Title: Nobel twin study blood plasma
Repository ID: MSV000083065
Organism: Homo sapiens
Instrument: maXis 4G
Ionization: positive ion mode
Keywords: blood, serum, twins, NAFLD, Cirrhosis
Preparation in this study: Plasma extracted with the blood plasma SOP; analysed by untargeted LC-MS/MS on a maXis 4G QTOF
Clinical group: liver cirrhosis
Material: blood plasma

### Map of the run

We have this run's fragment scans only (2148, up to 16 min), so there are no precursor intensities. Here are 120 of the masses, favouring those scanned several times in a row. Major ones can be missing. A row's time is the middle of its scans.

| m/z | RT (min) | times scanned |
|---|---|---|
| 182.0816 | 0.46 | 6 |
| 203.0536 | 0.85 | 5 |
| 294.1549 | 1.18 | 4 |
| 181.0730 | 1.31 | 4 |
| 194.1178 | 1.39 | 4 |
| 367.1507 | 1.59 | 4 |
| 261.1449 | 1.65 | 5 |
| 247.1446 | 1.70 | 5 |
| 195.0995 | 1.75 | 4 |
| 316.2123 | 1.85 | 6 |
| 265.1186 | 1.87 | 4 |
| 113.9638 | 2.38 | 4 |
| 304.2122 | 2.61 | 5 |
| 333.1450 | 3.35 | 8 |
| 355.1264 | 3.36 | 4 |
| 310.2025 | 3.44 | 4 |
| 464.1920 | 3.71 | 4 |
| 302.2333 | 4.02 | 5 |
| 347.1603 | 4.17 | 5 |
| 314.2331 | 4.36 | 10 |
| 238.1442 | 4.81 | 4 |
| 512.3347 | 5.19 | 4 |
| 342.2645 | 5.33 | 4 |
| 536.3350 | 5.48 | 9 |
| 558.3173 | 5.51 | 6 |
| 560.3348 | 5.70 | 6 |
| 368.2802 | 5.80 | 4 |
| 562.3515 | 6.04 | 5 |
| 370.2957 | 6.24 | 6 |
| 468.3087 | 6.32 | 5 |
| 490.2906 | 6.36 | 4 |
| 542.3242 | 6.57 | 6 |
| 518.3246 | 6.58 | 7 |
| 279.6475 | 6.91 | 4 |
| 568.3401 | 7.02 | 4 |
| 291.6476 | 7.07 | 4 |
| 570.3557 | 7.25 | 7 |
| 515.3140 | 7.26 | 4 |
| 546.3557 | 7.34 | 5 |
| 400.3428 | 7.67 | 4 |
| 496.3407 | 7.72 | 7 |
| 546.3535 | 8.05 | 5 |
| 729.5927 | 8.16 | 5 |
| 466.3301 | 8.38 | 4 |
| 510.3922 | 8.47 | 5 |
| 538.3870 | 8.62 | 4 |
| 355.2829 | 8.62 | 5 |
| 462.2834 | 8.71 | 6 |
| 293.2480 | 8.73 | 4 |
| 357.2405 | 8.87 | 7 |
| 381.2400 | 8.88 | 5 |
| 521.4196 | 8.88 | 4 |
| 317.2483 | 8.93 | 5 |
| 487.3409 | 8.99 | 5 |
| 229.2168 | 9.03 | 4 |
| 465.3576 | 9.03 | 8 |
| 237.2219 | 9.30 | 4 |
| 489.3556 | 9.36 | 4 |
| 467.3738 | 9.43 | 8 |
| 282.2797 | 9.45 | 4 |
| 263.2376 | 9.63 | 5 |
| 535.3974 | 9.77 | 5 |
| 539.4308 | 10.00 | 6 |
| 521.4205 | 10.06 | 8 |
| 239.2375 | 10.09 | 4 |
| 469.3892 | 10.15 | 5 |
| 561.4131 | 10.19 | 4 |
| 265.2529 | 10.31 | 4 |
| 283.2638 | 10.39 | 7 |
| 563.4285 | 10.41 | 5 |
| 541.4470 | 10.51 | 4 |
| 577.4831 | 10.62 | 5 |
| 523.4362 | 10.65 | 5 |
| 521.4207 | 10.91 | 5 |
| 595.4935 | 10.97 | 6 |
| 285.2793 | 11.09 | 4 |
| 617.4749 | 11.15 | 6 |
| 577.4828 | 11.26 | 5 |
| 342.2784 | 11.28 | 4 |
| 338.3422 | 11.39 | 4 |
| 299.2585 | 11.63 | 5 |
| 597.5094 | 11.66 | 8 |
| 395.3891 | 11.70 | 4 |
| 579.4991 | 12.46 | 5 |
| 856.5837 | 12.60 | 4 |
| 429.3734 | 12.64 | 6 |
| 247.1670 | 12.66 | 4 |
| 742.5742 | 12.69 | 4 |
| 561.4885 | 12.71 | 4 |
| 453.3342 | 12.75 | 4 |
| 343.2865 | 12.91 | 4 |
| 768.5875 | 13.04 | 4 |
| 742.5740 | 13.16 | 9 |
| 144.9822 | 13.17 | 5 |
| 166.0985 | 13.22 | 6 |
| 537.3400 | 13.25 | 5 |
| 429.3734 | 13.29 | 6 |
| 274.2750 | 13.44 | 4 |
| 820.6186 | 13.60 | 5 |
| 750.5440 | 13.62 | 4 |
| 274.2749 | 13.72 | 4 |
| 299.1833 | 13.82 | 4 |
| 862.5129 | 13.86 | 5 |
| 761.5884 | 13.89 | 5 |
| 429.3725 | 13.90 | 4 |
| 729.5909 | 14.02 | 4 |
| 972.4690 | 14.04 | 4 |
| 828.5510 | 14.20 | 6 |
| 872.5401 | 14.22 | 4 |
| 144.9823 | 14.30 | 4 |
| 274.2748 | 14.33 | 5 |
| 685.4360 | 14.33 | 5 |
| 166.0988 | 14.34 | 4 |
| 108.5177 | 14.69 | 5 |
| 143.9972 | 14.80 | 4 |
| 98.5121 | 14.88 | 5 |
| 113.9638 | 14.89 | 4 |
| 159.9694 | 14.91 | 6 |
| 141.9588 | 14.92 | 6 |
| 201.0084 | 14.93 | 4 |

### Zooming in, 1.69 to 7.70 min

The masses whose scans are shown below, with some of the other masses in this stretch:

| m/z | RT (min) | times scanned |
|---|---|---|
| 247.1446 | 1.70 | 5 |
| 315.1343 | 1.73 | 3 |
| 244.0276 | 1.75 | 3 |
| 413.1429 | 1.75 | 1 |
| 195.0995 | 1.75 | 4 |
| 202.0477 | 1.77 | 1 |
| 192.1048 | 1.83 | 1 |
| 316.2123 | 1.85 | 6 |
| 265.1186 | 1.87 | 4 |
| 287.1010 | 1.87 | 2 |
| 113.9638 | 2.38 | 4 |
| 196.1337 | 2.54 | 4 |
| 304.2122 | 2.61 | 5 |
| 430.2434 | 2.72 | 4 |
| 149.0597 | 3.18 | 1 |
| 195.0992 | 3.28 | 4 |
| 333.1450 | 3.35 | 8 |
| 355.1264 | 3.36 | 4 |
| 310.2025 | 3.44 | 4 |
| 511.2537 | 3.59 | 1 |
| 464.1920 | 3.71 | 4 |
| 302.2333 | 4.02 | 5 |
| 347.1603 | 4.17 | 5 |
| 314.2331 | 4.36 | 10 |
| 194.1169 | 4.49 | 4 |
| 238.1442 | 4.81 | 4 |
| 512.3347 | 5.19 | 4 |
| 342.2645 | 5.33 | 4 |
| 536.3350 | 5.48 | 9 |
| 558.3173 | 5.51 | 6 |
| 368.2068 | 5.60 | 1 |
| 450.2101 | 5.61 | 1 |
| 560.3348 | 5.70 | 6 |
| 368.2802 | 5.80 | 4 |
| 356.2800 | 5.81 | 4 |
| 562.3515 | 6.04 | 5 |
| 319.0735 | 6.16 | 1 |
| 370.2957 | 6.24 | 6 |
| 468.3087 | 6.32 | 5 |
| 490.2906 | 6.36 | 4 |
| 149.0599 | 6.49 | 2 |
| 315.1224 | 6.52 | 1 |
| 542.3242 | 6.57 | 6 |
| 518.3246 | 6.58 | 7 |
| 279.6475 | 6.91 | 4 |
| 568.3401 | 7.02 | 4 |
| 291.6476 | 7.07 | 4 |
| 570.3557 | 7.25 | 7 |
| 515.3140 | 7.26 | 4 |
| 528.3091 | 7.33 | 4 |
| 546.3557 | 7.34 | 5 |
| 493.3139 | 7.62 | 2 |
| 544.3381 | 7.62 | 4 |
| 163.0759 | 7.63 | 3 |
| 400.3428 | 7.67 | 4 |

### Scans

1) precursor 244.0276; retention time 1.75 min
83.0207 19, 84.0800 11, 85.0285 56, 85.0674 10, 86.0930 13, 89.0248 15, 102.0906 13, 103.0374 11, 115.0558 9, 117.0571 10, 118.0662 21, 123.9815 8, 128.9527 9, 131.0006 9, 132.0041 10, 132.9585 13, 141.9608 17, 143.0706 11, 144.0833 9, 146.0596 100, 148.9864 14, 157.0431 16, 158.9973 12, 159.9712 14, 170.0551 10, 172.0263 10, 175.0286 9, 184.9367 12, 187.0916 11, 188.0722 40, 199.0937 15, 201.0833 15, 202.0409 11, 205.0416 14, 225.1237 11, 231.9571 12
Best ion formula, uncertain: C9H10NO5S+.

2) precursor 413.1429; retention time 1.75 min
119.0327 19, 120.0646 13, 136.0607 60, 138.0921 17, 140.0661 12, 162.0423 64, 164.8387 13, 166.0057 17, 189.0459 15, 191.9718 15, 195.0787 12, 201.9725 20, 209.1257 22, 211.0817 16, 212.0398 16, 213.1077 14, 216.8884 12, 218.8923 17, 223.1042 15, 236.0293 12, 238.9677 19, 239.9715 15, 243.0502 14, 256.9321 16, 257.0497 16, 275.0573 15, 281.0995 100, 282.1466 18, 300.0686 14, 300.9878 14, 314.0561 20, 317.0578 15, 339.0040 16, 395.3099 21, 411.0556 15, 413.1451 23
Tentatively N6-Threonylcarbamoyladenosine, CC(O)C(NC(=O)Nc1ncnc2c1ncn2C1OC(CO)C(O)C1O)C(=O)O (C15H20N6O8, [M+H]+). Confidence 0.51.
Fragment ions: m/z 136.0607 C4H10NO4+; m/z 138.0921 C8H12NO+; m/z 162.0423 C8H6N2O2+•; m/z 195.0787 C12H9N3+•; m/z 201.9725 C4N3O7+; m/z 212.0398 C5H10NO8+; m/z 223.1042 C6H15N4O5+ (C9H6N2O3 lost); m/z 243.0502 C10H11O7+ (C5H10N6O lost); m/z 281.0995 C10H13N6O4+ (C5H8O4 lost); m/z 413.1451 C15H21N6O8+ precursor
Structure candidates for C15H20N6O8 [M+H]+, most likely first: N6-Threonylcarbamoyladenosine, CC(O)C(NC(=O)Nc1ncnc2c1ncn2C1OC(CO)C(O)C1O)C(=O)O, p=0.51; CC(O)C(NC(=O)Nc1ncnc2c1ncn2C1(CO)OCC(O)C1O)C(=O)O, p=0.05; CC(O)C(NC(=O)Nc1ncnc2c1ncn2C1(O)COC(CO)C1O)C(=O)O, p=0.04; not listed, p=0.40

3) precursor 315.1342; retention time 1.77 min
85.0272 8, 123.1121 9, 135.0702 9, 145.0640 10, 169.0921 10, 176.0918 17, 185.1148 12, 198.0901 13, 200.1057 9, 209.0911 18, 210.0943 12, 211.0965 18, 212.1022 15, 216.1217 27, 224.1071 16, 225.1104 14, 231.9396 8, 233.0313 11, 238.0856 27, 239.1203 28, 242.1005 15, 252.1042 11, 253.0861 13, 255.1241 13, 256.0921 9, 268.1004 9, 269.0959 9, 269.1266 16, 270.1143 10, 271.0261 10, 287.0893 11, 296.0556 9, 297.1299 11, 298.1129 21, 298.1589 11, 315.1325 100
Best ion formula, uncertain: C17H19N2O4+.

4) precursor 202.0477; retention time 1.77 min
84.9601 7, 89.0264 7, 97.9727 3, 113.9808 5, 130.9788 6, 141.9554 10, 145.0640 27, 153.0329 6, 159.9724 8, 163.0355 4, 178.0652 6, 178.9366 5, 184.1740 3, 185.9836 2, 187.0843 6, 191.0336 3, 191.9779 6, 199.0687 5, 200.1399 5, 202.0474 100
Composition C9H9NNaO3+; not identified further. This ion alone may not settle the call.

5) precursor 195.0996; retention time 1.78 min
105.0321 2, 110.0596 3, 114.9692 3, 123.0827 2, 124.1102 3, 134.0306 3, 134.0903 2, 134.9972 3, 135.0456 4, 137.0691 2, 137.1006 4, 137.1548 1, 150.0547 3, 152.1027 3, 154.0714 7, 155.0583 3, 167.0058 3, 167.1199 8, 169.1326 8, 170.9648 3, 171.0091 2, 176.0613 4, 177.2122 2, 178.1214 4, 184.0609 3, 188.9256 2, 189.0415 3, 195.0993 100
Best ion formula, uncertain: C9H16NaO3+. This scan alone may not settle the call.

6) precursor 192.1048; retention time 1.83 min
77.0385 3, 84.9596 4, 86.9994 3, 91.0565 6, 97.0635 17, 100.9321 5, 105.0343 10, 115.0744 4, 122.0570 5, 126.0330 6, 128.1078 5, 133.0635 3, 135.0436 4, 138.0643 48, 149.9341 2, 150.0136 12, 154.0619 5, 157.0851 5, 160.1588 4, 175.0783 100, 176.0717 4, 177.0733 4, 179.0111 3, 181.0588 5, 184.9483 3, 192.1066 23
Composition C8H18NO2S+; not identified further. This scan alone may not settle the call. Confidence 0.97.
Fragment ions: m/z 128.1078 C7H14NO+ (CH4OS lost); m/z 175.0783 C8H15O2S+ (NH3 lost); m/z 192.1066 C8H18NO2S+ precursor

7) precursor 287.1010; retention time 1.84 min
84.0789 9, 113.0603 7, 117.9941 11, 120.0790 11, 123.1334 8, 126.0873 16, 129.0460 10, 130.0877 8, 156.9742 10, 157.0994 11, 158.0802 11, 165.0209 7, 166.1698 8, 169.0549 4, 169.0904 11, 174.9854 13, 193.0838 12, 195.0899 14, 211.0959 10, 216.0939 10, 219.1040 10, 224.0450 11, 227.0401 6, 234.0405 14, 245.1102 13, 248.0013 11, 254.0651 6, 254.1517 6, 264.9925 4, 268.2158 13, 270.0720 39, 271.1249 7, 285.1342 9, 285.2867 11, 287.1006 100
Composition C13H16N2NaO4+; not identified further. This scan alone may not settle the call.

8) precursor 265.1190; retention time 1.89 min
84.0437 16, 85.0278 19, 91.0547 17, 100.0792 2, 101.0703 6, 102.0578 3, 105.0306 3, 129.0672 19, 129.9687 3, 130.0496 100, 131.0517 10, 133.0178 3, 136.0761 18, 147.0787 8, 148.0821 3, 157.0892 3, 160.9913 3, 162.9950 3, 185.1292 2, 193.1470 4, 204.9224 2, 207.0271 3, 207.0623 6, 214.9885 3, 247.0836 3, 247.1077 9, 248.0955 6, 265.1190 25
C13H16N2O4, seen as [M+H]+; assigned to Phenylacetylglutamine, NC(=O)CCC(NC(=O)Cc1ccccc1)C(=O)O. Confidence 0.92.
Fragment ions: m/z 84.0437 C4H6NO+ (C9H11NO3 lost); m/z 85.0278 C4H5O2+ (C9H12N2O2 lost); m/z 91.0547 C7H7+ benzyl/tropylium; m/z 101.0703 C4H9N2O+ (C9H8O3 lost); m/z 130.0496 C5H8NO3+ (C8H9NO lost); m/z 136.0761 C8H10NO+ (C5H7NO3 lost); m/z 247.1077 C13H15N2O3+ (H2O lost); m/z 265.1190 C13H17N2O4+ precursor
Structure candidates for C13H16N2O4 [M+H]+, most likely first: Phenylacetylglutamine, NC(=O)CCC(NC(=O)Cc1ccccc1)C(=O)O, p=0.92; not listed, p=0.08

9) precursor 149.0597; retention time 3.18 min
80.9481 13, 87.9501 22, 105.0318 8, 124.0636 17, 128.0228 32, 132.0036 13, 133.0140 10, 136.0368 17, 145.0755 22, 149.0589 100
C9H9O2+; most likely C9H8O2 as [M+H]+. No structure assigned. Much of the strong signal is not assigned to this ion.

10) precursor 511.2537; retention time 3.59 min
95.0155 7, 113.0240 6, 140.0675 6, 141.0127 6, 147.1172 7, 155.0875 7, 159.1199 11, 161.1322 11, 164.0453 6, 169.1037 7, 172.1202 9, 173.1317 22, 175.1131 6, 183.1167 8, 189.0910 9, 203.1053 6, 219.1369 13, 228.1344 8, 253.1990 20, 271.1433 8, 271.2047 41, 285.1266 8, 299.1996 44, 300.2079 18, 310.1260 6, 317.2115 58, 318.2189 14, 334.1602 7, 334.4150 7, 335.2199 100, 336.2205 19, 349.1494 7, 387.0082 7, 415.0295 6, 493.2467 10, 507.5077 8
Composition C26H39O10+; not identified further. Confidence 0.94.
Fragment ions: m/z 113.0240 C5H5O3+; m/z 147.1172 C11H15+; m/z 161.1322 C12H17+; m/z 173.1317 C13H17+; m/z 183.1167 C14H15+; m/z 189.0910 C12H13O2+; m/z 271.2047 C19H27O+; m/z 299.1996 C20H27O2+; m/z 300.2079 C20H28O2+•; m/z 317.2115 C20H29O3+ (C6H10O7 lost); m/z 318.2189 C20H30O3+•; m/z 349.1494 C15H25O9+ (C11H14O lost)

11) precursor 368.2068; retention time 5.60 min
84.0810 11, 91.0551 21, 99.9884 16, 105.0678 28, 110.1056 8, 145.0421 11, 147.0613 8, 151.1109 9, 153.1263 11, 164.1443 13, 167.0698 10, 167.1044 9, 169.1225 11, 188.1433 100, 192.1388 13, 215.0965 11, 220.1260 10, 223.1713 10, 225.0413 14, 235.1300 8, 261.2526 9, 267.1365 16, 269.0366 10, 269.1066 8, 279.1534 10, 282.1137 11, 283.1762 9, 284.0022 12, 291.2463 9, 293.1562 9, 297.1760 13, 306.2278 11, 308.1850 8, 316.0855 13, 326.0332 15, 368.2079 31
Best ion formula, uncertain: C19H30NO6+.

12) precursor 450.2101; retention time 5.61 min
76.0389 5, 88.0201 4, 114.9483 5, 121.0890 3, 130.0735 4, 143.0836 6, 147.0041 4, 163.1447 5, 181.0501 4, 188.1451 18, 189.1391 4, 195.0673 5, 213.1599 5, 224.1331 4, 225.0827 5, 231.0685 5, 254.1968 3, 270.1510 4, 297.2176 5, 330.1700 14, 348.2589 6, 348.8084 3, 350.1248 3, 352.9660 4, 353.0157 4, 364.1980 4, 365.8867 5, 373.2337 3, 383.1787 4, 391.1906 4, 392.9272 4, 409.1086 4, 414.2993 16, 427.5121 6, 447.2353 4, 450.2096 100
Low-mass fragments fit 163.1447 C7H19N2O2+, 76.0389 C2H6NO2+.

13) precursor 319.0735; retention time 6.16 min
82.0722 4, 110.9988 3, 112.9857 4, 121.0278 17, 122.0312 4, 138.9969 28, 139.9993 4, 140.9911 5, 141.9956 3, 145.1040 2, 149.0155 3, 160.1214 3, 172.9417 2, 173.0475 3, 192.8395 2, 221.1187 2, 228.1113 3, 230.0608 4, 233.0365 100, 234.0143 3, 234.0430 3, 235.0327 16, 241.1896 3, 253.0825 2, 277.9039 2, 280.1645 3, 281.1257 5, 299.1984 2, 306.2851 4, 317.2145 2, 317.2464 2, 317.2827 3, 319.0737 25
Likely Fenofibric acid, CC(C)(Oc1ccc(C(=O)c2ccc(Cl)cc2)cc1)C(=O)O or a close isomer (C17H15ClO4, [M+H]+). This ion alone may not settle the call. Confidence 0.76.
Fragment ions: m/z 121.0278 C7H5O2+ (C10H11ClO2 lost); m/z 233.0365 C13H10ClO2+ (C4H6O2 lost); m/z 319.0737 C17H16ClO4+ precursor

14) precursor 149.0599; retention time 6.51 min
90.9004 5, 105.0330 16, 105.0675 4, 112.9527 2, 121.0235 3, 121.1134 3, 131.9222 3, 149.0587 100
C9H9O2+; most likely C9H8O2 as [M+H]+. No structure assigned.

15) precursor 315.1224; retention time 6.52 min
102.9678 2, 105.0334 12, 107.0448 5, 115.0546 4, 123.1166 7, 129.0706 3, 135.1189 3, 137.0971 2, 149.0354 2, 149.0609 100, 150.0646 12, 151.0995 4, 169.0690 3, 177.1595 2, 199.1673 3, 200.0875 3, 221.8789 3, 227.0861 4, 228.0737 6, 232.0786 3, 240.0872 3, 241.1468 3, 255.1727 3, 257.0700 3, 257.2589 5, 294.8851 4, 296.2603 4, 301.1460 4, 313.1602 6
Best ion formula, uncertain: C18H19O5+. This scan alone may not settle the call.

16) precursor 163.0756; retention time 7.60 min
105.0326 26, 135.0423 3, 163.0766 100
C10H11O2+; most likely C10H10O2 as [M+H]+. No structure assigned. This scan alone may not settle the call. Confidence 0.89.
Fragment ions: m/z 105.0326 C7H5O+ (C3H6O lost); m/z 163.0766 C10H11O2+ precursor
Structure candidates for C10H10O2 [M+H]+, most likely first: Benzoylacetone, CC(=O)CC(=O)c1ccccc1, p=0.37; 1-(7-methoxycyclohepta-1,3,4,6-tetraen-1-yl)ethanone, COC1=CC=C=CC=C1C(C)=O, p=0.13; Allyl benzoate, C=CCOC(=O)c1ccccc1, p=0.09; not listed, p=0.41

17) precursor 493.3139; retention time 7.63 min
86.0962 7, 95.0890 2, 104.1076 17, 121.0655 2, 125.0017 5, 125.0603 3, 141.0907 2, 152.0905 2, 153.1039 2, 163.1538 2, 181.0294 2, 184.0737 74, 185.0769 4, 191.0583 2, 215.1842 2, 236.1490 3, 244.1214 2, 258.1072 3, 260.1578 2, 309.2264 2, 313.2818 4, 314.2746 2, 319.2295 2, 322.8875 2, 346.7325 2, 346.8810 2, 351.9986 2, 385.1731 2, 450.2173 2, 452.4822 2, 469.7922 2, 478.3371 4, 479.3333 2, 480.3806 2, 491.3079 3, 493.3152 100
Low-mass fragments fit 104.1076 C5H14NO+, 86.0962 C5H12N+. Possible markers: 104.1076 (choline).

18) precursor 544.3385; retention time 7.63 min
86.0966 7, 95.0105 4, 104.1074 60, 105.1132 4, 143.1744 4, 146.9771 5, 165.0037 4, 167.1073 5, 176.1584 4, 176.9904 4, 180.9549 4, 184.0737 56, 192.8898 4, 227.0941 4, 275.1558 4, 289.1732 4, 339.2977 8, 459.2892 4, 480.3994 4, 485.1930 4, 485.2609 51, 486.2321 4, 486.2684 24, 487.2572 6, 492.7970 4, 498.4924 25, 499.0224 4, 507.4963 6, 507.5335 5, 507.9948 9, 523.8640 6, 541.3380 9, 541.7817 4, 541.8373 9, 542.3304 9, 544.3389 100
A weak lead: LPC 20:4, C28H50NO7P, [M+H]+.

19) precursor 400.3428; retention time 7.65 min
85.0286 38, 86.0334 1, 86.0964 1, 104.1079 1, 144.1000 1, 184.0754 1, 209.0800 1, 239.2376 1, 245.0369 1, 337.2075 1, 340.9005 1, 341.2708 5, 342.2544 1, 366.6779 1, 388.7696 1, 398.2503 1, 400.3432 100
Composition C23H46NO4+; not identified further. This scan alone may not settle the call. Confidence 0.97.
Fragment ions: m/z 85.0286 C4H5O2+; m/z 400.3432 C23H46NO4+ precursor

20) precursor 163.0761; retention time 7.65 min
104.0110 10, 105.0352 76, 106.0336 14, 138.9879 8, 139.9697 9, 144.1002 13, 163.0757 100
Best ion formula, uncertain: C10H11O2+. This scan alone may not settle the call.

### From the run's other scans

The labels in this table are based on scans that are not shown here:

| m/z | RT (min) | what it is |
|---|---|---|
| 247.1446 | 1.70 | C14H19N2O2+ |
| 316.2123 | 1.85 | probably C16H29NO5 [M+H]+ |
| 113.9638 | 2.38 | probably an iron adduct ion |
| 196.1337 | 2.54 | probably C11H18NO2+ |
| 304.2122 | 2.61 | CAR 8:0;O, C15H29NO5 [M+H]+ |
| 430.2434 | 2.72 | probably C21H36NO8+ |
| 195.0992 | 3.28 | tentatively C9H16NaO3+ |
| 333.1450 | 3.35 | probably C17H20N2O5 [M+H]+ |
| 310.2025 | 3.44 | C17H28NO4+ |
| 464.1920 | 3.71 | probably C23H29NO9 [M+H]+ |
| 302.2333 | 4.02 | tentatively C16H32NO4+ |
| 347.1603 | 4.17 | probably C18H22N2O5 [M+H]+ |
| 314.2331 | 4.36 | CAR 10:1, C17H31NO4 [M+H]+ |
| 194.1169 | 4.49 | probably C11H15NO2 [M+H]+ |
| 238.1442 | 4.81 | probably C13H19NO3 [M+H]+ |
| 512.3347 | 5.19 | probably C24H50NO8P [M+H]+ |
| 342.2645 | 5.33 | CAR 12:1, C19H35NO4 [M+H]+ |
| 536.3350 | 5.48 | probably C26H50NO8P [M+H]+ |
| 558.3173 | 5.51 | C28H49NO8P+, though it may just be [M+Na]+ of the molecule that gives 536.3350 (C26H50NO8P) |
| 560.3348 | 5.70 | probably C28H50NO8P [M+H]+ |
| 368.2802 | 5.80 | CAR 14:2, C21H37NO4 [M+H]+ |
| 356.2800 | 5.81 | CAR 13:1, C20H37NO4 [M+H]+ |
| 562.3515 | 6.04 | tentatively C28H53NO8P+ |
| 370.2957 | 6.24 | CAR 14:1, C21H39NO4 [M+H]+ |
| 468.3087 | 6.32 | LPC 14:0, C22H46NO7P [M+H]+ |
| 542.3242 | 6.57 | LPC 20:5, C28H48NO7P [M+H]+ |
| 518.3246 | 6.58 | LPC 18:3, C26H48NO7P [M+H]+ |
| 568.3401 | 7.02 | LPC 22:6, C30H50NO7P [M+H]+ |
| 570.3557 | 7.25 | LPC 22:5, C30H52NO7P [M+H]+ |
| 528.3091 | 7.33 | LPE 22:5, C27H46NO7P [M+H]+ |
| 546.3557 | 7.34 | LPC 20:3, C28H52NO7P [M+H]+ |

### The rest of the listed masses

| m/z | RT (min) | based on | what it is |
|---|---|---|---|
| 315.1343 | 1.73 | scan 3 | tentatively C17H19N2O4+ |
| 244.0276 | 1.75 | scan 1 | tentatively C9H10NO5S+ |
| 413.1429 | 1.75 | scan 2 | tentatively N6-Threonylcarbamoyladenosine, C15H20N6O8 [M+H]+ |
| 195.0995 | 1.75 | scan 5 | tentatively C9H16NaO3+ |
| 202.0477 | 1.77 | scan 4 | probably C9H9NNaO3+ |
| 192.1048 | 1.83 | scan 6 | probably C8H18NO2S+ |
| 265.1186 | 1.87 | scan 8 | Phenylacetylglutamine, C13H16N2O4 [M+H]+ |
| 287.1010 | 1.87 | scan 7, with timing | probably [M+Na]+ of the molecule that gives 265.1186 (Phenylacetylglutamine) |
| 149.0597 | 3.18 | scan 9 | probably C9H8O2 [M+H]+ (the spectrum may be mixed) |
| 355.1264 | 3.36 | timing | probably [M+Na]+ of the molecule that gives 333.1450 (C17H20N2O5) |
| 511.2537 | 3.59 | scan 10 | C26H39O10+ |
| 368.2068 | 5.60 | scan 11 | tentatively C19H30NO6+ |
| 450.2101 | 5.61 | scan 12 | unknown |
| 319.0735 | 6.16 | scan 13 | likely Fenofibric acid or an isomer, C17H15ClO4 [M+H]+ |
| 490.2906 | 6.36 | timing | probably [M+Na]+ of the molecule that gives 468.3087 (LPC 14:0) |
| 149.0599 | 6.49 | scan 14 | probably C9H8O2 [M+H]+ |
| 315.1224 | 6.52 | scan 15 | tentatively C18H19O5+ |
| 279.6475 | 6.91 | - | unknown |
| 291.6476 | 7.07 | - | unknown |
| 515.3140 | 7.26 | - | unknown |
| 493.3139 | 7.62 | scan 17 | unknown |
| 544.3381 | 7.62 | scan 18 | tentatively LPC 20:4, C28H50NO7P [M+H]+ |
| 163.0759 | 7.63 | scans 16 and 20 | probably C10H10O2 [M+H]+ |
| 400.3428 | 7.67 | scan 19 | probably C23H46NO4+ |

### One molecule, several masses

- At 1.87 min, 2 masses probably come from one molecule, Phenylacetylglutamine (C13H16N2O4): 265.1186 [M+H]+ and 287.1010 [M+Na]+.
- At 3.35 min, 2 masses probably come from one molecule, C17H20N2O5: 333.1450 [M+H]+ and 355.1264 [M+Na]+.
- At 6.32 min, 2 masses probably come from one molecule, LPC 14:0 (C22H46NO7P): 468.3087 [M+H]+ and 490.2906 [M+Na]+.